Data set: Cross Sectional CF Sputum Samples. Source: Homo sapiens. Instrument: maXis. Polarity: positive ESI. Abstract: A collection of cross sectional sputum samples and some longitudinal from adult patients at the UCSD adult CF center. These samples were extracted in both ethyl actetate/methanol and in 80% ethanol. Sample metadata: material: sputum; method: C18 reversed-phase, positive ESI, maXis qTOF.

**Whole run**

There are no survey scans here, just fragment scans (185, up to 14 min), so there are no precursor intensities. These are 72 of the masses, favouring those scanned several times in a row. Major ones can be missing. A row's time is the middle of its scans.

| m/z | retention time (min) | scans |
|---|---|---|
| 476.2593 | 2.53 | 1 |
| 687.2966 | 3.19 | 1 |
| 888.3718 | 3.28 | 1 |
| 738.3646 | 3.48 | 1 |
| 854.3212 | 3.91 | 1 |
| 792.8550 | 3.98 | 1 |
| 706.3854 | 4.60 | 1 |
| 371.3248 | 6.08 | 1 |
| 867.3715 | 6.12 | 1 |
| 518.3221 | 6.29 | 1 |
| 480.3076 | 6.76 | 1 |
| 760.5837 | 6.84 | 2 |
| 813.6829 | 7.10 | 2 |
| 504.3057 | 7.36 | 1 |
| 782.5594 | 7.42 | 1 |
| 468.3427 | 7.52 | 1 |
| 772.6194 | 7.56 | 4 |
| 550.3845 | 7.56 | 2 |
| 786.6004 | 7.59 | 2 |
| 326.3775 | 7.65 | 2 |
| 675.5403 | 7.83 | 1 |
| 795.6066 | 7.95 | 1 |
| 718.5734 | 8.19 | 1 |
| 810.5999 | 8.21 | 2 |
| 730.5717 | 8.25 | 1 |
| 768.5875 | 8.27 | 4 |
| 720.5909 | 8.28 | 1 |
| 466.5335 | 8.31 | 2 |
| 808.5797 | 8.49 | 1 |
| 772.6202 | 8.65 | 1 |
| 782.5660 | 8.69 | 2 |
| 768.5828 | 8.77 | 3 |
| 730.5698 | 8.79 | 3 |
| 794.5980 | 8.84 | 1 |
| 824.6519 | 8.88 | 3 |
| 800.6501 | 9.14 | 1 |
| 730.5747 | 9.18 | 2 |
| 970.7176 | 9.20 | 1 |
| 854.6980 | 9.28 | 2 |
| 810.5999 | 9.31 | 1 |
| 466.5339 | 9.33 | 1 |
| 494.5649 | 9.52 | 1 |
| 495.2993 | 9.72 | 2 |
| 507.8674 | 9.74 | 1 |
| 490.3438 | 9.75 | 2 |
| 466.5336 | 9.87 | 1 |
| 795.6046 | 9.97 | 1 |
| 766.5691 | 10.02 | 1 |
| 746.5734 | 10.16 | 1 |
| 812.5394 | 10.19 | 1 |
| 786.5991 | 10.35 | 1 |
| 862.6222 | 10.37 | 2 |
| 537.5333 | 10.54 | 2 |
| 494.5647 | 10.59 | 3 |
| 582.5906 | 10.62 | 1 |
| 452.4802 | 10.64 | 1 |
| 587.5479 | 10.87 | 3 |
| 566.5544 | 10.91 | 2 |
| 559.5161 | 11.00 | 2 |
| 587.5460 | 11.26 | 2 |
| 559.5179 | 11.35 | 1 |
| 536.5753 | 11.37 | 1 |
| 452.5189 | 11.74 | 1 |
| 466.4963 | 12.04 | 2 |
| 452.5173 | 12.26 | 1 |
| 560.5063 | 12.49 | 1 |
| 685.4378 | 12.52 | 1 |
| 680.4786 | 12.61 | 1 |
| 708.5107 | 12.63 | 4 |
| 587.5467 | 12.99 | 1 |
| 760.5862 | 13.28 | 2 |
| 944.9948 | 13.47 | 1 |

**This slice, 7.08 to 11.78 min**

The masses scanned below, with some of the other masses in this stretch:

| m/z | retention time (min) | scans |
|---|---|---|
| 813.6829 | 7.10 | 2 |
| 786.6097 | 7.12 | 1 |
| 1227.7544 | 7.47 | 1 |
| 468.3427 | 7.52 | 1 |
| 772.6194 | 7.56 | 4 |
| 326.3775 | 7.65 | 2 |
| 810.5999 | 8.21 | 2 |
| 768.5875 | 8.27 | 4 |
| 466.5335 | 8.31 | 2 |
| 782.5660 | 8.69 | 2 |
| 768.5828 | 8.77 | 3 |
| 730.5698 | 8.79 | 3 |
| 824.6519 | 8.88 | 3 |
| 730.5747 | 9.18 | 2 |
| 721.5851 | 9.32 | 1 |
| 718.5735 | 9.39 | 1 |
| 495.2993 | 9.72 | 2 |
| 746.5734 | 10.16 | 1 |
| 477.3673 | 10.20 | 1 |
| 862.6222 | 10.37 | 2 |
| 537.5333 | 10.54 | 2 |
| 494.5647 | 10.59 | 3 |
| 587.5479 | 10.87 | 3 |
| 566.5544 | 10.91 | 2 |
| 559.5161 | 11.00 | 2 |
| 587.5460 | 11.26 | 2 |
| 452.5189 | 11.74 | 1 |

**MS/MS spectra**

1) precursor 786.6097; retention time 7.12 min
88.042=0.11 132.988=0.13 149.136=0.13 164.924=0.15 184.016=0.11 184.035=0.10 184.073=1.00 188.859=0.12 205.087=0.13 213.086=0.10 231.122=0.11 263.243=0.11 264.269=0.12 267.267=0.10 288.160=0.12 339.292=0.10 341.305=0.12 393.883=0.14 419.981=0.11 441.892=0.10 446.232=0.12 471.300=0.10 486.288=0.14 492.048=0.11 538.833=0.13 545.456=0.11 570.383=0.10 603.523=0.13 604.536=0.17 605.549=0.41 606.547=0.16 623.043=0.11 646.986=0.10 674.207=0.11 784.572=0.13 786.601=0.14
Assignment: Mass differences fit C6H12O6 to 606.547. No confident formula. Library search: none.

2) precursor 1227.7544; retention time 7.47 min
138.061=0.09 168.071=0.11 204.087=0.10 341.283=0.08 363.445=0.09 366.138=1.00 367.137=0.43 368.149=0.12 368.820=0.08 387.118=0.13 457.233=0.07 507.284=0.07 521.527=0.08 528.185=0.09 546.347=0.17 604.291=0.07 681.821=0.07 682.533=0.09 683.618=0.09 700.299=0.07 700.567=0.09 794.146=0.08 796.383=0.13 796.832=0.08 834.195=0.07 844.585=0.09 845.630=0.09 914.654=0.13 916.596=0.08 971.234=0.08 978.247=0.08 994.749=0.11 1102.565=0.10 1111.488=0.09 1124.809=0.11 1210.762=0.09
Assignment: Ion C60H111N2O23+, likely [M+H]+ of C60H110N2O23; structure open.
Assigned peaks:
204.087: C8H14NO5+
341.283: C24H37O+
366.138: C14H24NO10+
368.149: C21H22NO5+
457.233: C25H33N2O6+
507.284: C30H39N2O5+
796.383: C32H62NO21+
914.654: C50H92NO13+
916.596: C48H86NO15+
994.749: C57H104NO12+
Structure candidates for C60H110N2O23 [M+H]+, most likely first:
GA1 d18:0/32:6, CCCCCCCCCC=CCCCCC(=O)NC(COC1OC(CO)C(OC2OC(CO)C(OC3OC(CO)C(O)C(OC4OC(CO)C(O)C(O)C4O)C3NC(C)=O)C(O)C2O)C(O)C1O)C(O)CCCCCCCCCCCCCCC (7%)
GA1 d20:0/14:1, CCCCC=CCCCCCCCC(=O)NC(COC1OC(CO)C(OC2OC(CO)C(OC3OC(CO)C(O)C(OC4OC(CO)C(O)C(O)C4O)C3NC(C)=O)C(O)C2O)C(O)C1O)C(O)CCCCCCCCCCCCCCCCC (6%)
Gb4Cer d18:1/16:0, CCCCCCCCCCCCCC=CC(O)C(COC1OC(CO)C(OC2OC(CO)C(OC3OC(CO)C(O)C(OC4OC(CO)C(O)C(O)C4NC(C)=O)C3O)C(O)C2O)C(O)C1O)NC(=O)CCCCCCCCCCCCCCC (6%)
GA1 d18:1/16:0, CCCCCCCCCCCCCC=CC(O)C(COC1OC(CO)C(OC2OC(CO)C(OC3OC(CO)C(O)C(OC4OC(CO)C(O)C(O)C4O)C3NC(C)=O)C(O)C2O)C(O)C1O)NC(=O)CCCCCCCCCCCCCCC (6%)
GA1 d18:0/28:5, CCCCCCC=CCCCCCCCC(=O)NC(COC1OC(CO)C(OC2OC(CO)C(OC3OC(CO)C(O)C(OC4OC(CO)C(O)C(O)C4O)C3NC(C)=O)C(O)C2O)C(O)C1O)C(O)CCCCCCCCCCCCCCC (5%)
other (70%)

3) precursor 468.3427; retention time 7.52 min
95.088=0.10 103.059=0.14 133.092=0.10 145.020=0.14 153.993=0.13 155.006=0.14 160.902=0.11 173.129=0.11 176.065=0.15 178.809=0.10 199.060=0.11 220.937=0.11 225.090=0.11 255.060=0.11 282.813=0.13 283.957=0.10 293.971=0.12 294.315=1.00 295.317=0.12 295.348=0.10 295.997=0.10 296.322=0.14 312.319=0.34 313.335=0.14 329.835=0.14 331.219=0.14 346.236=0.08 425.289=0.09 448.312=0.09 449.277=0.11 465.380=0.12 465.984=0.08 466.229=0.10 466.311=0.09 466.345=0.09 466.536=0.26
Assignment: Best ion formula, uncertain: C23H51NO6P+. This scan alone may not settle the call. Some main peaks are unassigned, so the spectrum may be mixed.

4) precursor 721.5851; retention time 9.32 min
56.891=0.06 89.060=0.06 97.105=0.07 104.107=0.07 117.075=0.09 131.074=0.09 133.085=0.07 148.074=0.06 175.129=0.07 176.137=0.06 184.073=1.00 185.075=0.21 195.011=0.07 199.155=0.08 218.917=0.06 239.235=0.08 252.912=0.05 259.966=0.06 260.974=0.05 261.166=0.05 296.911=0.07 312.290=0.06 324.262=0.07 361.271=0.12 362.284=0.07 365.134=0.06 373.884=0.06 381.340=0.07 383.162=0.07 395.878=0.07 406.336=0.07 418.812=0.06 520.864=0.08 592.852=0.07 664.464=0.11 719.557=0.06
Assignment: Tentatively the lipid SM 34:0;O3 (C39H81N2O7P, [M+H]+).
Assigned peaks:
104.107: C5H14NO+
239.235: C16H31O+
312.290: C19H38NO2+

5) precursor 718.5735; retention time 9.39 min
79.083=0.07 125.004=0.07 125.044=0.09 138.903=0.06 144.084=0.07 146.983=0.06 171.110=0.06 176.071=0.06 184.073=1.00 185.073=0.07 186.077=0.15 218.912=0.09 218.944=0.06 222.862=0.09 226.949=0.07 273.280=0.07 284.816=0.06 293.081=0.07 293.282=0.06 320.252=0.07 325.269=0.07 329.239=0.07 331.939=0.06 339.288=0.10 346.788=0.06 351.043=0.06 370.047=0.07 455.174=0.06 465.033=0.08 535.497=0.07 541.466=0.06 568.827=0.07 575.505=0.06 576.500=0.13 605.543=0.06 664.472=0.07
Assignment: Probably PC O-32:1, C40H80NO7P, as [M+H]+.
Assigned peaks:
146.983: C4H4O4P+
176.071: C10H10NO2+
273.280: C17H37O2+
339.288: C21H39O3+
575.505: C37H67O4+

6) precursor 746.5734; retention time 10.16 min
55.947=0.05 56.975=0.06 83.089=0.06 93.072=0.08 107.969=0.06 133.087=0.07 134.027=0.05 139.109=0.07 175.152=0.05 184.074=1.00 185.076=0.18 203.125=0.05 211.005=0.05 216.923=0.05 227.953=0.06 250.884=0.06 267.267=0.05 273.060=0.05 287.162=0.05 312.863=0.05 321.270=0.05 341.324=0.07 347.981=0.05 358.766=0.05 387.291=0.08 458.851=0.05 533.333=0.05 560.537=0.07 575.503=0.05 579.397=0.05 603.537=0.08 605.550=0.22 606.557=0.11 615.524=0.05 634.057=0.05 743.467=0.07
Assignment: Best ion formula, uncertain: C41H81NO8P+. Class: Glycerophospholipids.
Assigned peaks:
267.267: C18H35O+
387.291: C25H39O3+
560.537: C37H70NO2+
575.503: C37H67O4+
603.537: C39H71O4+
605.550: C39H73O4+
606.557: C35H77NO4P+

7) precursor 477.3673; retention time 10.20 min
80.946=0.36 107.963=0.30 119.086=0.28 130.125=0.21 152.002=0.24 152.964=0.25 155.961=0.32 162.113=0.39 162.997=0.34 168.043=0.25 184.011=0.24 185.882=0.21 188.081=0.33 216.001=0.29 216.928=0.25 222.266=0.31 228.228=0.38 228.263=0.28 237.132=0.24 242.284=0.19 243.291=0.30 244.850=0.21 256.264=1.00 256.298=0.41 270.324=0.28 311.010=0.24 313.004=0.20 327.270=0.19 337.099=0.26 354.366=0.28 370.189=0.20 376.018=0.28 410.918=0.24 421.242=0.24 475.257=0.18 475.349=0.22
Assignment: Low-mass fragments fit 119.086 C9H11+. Tentative formulas, best first: C28H49N2O4+ 0.08. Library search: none.

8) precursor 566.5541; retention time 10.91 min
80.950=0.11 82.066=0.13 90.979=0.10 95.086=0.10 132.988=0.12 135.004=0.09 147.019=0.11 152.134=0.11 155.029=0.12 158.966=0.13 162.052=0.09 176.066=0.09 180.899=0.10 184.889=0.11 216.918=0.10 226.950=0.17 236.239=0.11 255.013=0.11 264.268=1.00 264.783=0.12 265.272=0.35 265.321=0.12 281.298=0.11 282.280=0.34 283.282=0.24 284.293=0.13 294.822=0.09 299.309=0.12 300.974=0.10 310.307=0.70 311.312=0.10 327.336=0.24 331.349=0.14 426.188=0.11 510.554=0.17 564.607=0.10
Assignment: Low-mass fragments fit 95.086 C7H11+. No confident formula. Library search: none.

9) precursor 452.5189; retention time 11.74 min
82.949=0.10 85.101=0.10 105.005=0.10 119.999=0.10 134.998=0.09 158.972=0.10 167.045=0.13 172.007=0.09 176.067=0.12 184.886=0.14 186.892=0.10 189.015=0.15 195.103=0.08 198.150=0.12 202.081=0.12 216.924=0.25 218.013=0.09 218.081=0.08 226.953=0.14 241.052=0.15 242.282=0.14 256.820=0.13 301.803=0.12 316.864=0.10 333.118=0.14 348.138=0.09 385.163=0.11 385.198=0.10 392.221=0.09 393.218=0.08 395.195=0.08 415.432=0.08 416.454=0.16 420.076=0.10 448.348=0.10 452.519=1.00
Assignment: Best ion formula, uncertain: C31H66N+. Some main peaks are unassigned, so the spectrum may be mixed.

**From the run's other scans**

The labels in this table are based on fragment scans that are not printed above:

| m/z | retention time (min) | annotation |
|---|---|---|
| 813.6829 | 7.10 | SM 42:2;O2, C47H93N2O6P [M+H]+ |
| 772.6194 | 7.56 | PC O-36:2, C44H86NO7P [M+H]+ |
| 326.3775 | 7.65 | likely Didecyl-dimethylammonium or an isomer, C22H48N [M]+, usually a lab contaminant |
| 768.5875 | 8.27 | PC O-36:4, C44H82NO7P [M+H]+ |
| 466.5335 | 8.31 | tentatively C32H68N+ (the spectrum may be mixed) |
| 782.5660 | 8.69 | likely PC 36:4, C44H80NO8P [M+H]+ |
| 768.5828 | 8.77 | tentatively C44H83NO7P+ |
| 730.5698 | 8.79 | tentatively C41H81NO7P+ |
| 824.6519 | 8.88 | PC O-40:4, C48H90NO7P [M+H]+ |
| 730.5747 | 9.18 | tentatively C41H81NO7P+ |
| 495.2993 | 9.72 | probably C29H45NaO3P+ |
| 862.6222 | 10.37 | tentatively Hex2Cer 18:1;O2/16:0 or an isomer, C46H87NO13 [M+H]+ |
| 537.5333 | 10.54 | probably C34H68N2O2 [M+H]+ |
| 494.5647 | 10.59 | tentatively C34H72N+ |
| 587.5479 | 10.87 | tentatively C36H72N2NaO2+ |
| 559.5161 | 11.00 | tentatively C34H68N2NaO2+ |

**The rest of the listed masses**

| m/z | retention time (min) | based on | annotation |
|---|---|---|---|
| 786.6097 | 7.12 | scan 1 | unknown |
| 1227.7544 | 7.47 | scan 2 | probably C60H110N2O23 [M+H]+ |
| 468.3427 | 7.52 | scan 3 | tentatively C23H51NO6P+ (the spectrum may be mixed) |
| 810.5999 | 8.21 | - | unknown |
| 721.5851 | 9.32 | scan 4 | tentatively SM 34:0;O3, C39H81N2O7P [M+H]+ |
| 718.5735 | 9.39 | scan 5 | likely PC O-32:1, C40H80NO7P [M+H]+ |
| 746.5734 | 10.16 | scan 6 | tentatively C41H81NO8P+ |
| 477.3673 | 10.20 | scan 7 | unknown |
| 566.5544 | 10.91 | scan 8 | unknown |
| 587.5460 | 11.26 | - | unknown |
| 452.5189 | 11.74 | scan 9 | tentatively C31H66N+ (the spectrum may be mixed) |